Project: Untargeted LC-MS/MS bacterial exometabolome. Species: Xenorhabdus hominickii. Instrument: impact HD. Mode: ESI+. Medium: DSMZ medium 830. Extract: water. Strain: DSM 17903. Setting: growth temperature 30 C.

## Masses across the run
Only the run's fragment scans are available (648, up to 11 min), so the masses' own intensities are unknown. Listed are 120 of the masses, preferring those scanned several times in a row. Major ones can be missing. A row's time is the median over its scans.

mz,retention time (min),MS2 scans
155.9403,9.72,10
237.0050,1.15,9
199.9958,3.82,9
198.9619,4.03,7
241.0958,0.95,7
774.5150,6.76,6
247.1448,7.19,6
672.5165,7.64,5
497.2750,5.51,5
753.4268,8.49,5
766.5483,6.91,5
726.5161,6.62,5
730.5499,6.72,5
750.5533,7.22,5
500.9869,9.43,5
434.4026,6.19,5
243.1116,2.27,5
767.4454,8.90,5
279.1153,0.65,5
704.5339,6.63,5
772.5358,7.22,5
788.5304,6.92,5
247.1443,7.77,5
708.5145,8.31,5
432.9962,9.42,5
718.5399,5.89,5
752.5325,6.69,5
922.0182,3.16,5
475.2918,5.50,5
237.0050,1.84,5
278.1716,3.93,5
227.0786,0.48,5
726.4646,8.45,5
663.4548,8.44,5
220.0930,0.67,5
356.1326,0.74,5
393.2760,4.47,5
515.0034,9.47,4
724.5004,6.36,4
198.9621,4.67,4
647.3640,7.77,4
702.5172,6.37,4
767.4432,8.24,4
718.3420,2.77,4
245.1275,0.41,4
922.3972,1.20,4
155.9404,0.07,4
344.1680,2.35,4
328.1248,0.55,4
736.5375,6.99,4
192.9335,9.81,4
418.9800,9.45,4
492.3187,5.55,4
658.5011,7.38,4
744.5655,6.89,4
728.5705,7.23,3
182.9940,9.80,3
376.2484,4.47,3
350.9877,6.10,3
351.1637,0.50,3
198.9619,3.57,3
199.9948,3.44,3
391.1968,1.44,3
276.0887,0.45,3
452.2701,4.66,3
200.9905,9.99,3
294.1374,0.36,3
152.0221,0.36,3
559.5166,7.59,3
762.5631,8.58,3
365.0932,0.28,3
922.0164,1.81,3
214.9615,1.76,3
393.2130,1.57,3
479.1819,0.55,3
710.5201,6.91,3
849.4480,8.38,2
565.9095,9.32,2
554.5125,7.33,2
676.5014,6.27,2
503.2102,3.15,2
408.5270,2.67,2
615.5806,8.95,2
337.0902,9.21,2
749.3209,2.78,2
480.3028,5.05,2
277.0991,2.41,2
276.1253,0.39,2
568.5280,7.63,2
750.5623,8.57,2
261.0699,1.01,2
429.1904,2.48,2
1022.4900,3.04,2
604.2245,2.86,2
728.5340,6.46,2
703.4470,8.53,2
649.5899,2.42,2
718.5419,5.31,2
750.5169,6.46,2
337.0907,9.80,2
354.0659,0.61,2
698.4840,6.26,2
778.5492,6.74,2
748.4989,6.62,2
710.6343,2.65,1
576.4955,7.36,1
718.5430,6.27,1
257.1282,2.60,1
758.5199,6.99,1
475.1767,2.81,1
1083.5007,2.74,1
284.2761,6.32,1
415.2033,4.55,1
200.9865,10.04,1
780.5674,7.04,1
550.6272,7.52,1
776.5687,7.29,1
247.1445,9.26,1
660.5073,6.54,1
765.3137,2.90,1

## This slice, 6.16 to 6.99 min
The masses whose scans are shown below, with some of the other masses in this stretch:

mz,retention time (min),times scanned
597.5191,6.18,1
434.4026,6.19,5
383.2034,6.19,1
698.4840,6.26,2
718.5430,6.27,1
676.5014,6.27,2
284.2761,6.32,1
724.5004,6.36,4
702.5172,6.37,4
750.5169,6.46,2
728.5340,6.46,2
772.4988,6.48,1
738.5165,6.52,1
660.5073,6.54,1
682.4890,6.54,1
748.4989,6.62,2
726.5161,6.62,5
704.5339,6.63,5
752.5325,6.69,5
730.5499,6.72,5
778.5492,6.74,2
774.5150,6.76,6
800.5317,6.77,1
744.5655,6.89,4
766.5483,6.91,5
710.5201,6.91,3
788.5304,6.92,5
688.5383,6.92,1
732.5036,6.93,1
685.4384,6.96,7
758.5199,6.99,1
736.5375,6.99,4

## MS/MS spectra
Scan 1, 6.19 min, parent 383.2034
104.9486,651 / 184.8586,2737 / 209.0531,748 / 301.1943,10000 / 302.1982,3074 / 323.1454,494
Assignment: Tentative formulas, best first: C17H36O5PS+ 0.19. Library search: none.

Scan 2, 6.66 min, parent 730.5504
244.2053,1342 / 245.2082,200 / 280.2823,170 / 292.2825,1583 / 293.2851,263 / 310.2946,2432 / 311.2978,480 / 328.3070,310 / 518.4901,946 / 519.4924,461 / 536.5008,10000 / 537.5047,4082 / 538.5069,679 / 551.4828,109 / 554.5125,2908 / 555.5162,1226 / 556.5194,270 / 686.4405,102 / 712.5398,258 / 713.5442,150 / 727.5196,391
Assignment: Likely formula C40H75NO10 ([M+H]+, ion C40H76NO10+).
Peak assignments: 244.2053 C17H26N+; 518.4901 C34H64NO2+; 536.5008 C34H66NO3+ loss of C6H10O7; 554.5125 C34H68NO4+ loss of C6H8O6

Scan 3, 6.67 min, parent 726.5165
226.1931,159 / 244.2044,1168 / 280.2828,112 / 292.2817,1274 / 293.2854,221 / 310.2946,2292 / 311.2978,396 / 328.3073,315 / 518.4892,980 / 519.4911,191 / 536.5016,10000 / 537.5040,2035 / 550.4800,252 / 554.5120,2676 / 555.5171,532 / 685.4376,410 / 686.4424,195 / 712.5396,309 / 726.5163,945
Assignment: Likely formula C38H73NO10 ([M+Na]+, ion C38H73NNaO10+). This scan alone may not settle the call.
Peak assignments: 554.5120 C34H68NO4+ loss of C4H5NaO6; 726.5163 precursor
Chance of each structure for C38H73NO10 [M+Na]+: 0.24 Alpha-Galactouronosylceramide II, CCCCCCCCCCCCCCCC(O)C(COC1OC(C(=O)O)C(O)C(O)C1O)NC(=O)C(O)CCCCCCCCCCCC; 0.05 CCCCCCCCCCCCCCC(O)C(O)C(COC1OC(C(=O)O)C(O)C(O)C1O)NC(=O)CCCCCCCCCCCCC (in silico); 0.71 other

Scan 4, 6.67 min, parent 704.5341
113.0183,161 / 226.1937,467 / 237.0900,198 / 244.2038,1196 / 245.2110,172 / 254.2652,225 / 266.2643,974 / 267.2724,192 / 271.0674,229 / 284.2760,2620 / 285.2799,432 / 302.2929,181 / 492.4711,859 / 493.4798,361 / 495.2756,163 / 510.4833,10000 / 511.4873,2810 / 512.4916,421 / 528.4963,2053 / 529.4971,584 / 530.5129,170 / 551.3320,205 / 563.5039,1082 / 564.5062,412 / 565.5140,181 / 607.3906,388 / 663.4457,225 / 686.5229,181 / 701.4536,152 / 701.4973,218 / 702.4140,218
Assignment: Elutes with scan 3, and together they fit one molecule, C38H73NO10, as [M+Na]+ there and [M+H]+ here. Tentatively Alpha-Galactouronosylceramide II, CCCCCCCCCCCCCCCC(O)C(COC1OC(C(=O)O)C(O)C(O)C1O)NC(=O)C(O)CCCCCCCCCCCC or a related isomer (C38H73NO10, [M+H]+). Class: Sphingolipids.
Peak assignments: 528.4963 C32H66NO4+ loss of C6H8O6; 563.5039 C36H67O4+ loss of C2H7NO6
Chance of each structure for C38H73NO10 [M+H]+: 0.34 Alpha-Galactouronosylceramide II, CCCCCCCCCCCCCCCC(O)C(COC1OC(C(=O)O)C(O)C(O)C1O)NC(=O)C(O)CCCCCCCCCCCC; 0.05 CCCCCCCCCCCCCCC(O)C(O)C(COC1OC(C(=O)O)C(O)C(O)C1O)NC(=O)CCCCCCCCCCCCC (in silico); 0.61 other

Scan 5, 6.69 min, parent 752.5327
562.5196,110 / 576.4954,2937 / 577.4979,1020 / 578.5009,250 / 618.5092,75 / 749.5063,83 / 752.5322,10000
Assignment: Elutes with scan 2, and the two masses fit one molecule, C40H75NO10, as [M+H]+ there and [M+Na]+ here. Tentatively CCCCCC=CCCCCCCCCCC(O)C(COC1OC(C(=O)O)C(O)C(O)C1O)NC(=O)C(O)CCCCCCCCCCCCC or a related isomer (C40H75NO10, [M+Na]+). Another ion of the same compound would help confirm this.
Peak assignments: 576.4954 C34H67NNaO4+ loss of C6H8O6; 752.5322 precursor

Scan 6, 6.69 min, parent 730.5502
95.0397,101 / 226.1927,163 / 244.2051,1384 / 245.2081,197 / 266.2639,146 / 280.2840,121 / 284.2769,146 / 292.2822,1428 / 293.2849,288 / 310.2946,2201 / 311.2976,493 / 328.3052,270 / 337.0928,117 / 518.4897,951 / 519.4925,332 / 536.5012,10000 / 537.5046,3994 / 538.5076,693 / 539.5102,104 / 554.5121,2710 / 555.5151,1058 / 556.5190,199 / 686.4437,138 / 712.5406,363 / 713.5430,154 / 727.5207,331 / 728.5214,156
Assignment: Elutes with scan 5, and together they fit one molecule, C40H75NO10, as [M+Na]+ there and [M+H]+ here. That would make the ion C40H76NO10+.
Peak assignments: 244.2051 C17H26N+; 518.4897 C34H64NO2+; 536.5012 C34H66NO3+ loss of C6H10O7; 554.5121 C34H68NO4+ loss of C6H8O6

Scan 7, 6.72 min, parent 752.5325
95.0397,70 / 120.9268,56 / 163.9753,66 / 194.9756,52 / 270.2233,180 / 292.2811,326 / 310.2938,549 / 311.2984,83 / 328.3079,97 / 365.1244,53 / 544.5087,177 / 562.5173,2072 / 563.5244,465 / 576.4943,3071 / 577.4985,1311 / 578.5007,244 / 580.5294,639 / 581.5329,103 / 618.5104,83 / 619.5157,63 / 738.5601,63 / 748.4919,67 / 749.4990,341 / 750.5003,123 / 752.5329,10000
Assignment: Appears at about the same time as scan 2, and the two masses fit one molecule, C40H75NO10, as [M+H]+ there and [M+Na]+ here. Tentatively CCCCCC=CCCCCCCCCCC(O)C(COC1OC(C(=O)O)C(O)C(O)C1O)NC(=O)C(O)CCCCCCCCCCCCC or a related isomer (C40H75NO10, [M+Na]+). Another ion of the same compound would help confirm this.
Peak assignments: 270.2233 C19H28N+; 576.4943 C34H67NNaO4+ loss of C6H8O6; 752.5329 precursor

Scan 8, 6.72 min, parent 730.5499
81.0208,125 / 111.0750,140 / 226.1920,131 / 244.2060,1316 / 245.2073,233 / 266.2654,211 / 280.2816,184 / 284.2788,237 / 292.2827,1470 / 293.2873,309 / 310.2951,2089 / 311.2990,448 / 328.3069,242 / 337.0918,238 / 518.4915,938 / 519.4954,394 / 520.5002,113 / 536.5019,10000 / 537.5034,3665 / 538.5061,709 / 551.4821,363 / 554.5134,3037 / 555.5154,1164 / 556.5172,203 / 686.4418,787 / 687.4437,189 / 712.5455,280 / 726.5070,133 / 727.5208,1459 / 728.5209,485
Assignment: Appears at about the same time as scan 5, and together they fit one molecule, C40H75NO10, as [M+Na]+ there and [M+H]+ here. That would make the ion C40H76NO10+.
Peak assignments: 244.2060 C17H26N+; 518.4915 C34H64NO2+; 536.5019 C34H66NO3+ loss of C6H10O7; 554.5134 C34H68NO4+ loss of C6H8O6

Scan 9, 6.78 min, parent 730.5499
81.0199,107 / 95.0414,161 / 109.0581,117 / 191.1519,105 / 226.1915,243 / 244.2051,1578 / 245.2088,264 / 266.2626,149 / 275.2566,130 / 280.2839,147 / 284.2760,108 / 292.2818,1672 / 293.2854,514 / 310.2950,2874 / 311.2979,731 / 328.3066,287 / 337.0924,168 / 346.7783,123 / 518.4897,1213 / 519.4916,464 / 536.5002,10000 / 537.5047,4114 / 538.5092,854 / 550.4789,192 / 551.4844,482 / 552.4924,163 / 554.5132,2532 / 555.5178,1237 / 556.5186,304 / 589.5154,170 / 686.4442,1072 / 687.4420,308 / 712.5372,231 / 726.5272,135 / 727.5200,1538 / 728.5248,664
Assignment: Comes out with scan 5, and together they fit one molecule, C40H75NO10, as [M+Na]+ there and [M+H]+ here. The ion is then C40H76NO10+.
Peak assignments: 244.2051 C17H26N+; 518.4897 C34H64NO2+; 536.5002 C34H66NO3+ loss of C6H10O7; 551.4844 C38H63O2+; 554.5132 C34H68NO4+ loss of C6H8O6

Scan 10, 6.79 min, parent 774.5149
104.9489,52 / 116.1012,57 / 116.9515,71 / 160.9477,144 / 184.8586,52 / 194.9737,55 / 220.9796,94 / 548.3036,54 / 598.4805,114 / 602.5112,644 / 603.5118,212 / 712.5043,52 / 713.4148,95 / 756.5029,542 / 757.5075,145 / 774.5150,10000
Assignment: Comes out with scan 5, and the two masses fit one molecule, C40H75NO10, as [M+Na]+ there and [M+2Na-H]+ here. From this scan alone: Precursor loses H2O to 756.5029, C6H8O6 to 598.4805. Formula: undetermined. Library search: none.

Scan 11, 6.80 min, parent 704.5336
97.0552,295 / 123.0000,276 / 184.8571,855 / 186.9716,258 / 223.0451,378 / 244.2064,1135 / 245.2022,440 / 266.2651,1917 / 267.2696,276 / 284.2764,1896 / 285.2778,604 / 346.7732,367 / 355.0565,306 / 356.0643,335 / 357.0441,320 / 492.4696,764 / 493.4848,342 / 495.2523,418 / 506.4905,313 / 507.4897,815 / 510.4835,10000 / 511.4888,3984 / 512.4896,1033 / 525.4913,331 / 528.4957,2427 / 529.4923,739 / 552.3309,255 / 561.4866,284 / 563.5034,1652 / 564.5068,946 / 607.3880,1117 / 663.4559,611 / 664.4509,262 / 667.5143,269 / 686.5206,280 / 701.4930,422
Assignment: Appears at about the same time as scan 3, and together they fit one molecule, C38H73NO10, as [M+Na]+ there and [M+H]+ here. Tentatively Alpha-Galactouronosylceramide II, CCCCCCCCCCCCCCCC(O)C(COC1OC(C(=O)O)C(O)C(O)C1O)NC(=O)C(O)CCCCCCCCCCCC or a related isomer (C38H73NO10, [M+H]+). Class: Sphingolipids.
Peak assignments: 244.2064 C17H26N+; 507.4897 C37H63+; 528.4957 C32H66NO4+ loss of C6H8O6; 563.5034 C36H67O4+ loss of C2H7NO6
Chance of each structure for C38H73NO10 [M+H]+: 0.34 Alpha-Galactouronosylceramide II, CCCCCCCCCCCCCCCC(O)C(COC1OC(C(=O)O)C(O)C(O)C1O)NC(=O)C(O)CCCCCCCCCCCC; 0.05 CCCCCCCCCCCCCCC(O)C(O)C(COC1OC(C(=O)O)C(O)C(O)C1O)NC(=O)CCCCCCCCCCCCC (in silico); 0.61 other

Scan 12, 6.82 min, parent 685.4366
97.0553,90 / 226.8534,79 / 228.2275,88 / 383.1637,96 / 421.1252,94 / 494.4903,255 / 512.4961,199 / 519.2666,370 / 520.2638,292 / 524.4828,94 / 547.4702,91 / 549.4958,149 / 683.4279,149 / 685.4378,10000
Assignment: Tentative composition C42H63NaO4P+. Another ion of the same compound would help confirm this.

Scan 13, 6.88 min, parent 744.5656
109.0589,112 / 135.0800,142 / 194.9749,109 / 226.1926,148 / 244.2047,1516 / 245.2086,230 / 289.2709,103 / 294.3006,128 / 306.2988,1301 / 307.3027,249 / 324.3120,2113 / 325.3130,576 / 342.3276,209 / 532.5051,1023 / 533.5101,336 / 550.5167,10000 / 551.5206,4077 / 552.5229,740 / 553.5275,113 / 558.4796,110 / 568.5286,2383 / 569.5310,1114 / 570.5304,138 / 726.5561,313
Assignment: Tentative composition C41H78NO10+.
Peak assignments: 244.2047 C17H26N+; 532.5051 C35H66NO2+; 550.5167 C35H68NO3+ loss of C6H10O7; 568.5286 C35H70NO4+ loss of C6H8O6

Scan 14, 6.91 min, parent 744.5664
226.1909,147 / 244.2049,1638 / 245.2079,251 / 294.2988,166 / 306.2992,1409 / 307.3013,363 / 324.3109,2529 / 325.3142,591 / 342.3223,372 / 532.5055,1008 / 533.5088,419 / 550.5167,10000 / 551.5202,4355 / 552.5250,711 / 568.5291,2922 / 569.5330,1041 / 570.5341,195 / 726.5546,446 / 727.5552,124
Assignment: Tentative composition C41H78NO10+.
Peak assignments: 244.2049 C17H26N+; 532.5055 C35H66NO2+; 550.5167 C35H68NO3+ loss of C6H10O7; 568.5291 C35H70NO4+ loss of C6H8O6; 726.5546 C41H76NO9+ loss of H2O

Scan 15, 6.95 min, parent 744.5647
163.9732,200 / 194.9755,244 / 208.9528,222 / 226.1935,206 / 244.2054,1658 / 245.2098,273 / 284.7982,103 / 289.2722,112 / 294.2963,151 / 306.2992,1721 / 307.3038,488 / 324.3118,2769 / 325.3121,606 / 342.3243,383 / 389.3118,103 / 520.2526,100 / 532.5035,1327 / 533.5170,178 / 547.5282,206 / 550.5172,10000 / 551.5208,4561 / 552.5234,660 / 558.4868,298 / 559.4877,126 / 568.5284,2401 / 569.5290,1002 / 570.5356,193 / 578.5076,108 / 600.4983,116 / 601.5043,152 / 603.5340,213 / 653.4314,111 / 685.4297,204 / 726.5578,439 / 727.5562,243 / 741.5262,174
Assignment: Tentative composition C41H78NO10+.
Peak assignments: 244.2054 C17H26N+; 325.3121 C21H41O2+; 550.5172 C35H68NO3+ loss of C6H10O7; 568.5284 C35H70NO4+ loss of C6H8O6; 726.5578 C41H76NO9+ loss of H2O

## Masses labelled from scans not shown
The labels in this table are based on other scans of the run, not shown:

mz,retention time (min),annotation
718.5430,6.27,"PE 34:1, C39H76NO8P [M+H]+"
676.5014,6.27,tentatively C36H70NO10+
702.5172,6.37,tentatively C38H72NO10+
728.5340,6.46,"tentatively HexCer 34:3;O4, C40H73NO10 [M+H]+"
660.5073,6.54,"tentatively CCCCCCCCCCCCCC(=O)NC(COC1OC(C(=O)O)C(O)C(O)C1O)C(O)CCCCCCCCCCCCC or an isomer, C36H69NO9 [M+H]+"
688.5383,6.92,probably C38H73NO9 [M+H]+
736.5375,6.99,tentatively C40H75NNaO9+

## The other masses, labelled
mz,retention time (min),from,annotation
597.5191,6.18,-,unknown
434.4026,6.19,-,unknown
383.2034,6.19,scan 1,unknown
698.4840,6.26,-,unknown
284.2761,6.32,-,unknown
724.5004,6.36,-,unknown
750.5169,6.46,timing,probably [M+Na]+ of the molecule that gives 728.5340 (tentatively HexCer 34:3;O4)
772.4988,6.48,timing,probably [M+2Na-H]+ of the molecule that gives 728.5340 (tentatively HexCer 34:3;O4)
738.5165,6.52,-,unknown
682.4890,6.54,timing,probably [M+Na]+ of the molecule that gives 660.5073 (C36H69NO9)
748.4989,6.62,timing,probably [M+2Na-H]+ of the molecule that gives 704.5339 (tentatively Alpha-Galactouronosylceramide II or an isomer)
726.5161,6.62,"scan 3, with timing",probably [M+Na]+ of the molecule that gives 704.5339 (tentatively Alpha-Galactouronosylceramide II or an isomer)
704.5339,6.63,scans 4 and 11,"tentatively Alpha-Galactouronosylceramide II or an isomer, C38H73NO10 [M+H]+"
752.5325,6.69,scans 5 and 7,"tentatively CCCCCC=CCCCCCCCCCC(O)C(COC1OC(C(=O)O)C(O)C(O)C1O)NC(=O)C(O)CCCCCCCCCCCCC or an isomer, C40H75NO10 [M+Na]+"
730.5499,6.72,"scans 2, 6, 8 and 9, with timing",probably [M+H]+ of the molecule that gives 752.5325 (C40H75NO10)
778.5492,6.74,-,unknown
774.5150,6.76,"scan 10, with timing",probably [M+2Na-H]+ of the molecule that gives 752.5325 (C40H75NO10)
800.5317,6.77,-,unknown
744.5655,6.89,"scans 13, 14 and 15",tentatively C41H78NO10+
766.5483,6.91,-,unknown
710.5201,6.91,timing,probably [M+Na]+ of the molecule that gives 688.5383 (C38H73NO9)
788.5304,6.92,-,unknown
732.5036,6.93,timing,probably [M+2Na-H]+ of the molecule that gives 688.5383 (C38H73NO9)
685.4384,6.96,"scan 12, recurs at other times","tentatively C42H63NaO4P+ (perhaps background, or a peak's tail)"
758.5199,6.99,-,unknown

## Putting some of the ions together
- At 6.46 min, 3 masses probably come from one molecule, tentatively HexCer 34:3;O4 (C40H73NO10): 728.5340 [M+H]+, 750.5169 [M+Na]+ and 772.4988 [M+2Na-H]+.
- At 6.54 min, 2 masses probably come from one molecule, tentatively CCCCCCCCCCCCCC(=O)NC(COC1OC(C(=O)O)C(O)C(O)C1O)C(O)CCCCCCCCCCCCC or an isomer (C36H69NO9): 660.5073 [M+H]+ and 682.4890 [M+Na]+.
- At 6.63 min, 3 masses probably come from one molecule, tentatively Alpha-Galactouronosylceramide II or an isomer (C38H73NO10): 704.5339 [M+H]+, 726.5161 [M+Na]+ and 748.4989 [M+2Na-H]+.
- At 6.69 min, 3 masses probably come from one molecule, tentatively CCCCCC=CCCCCCCCCCC(O)C(COC1OC(C(=O)O)C(O)C(O)C1O)NC(=O)C(O)CCCCCCCCCCCCC or an isomer (C40H75NO10): 752.5325 [M+Na]+, 730.5499 [M+H]+ and 774.5150 [M+2Na-H]+.
- At 6.92 min, 3 masses probably come from one molecule, C38H73NO9: 688.5383 [M+H]+, 710.5201 [M+Na]+ and 732.5036 [M+2Na-H]+.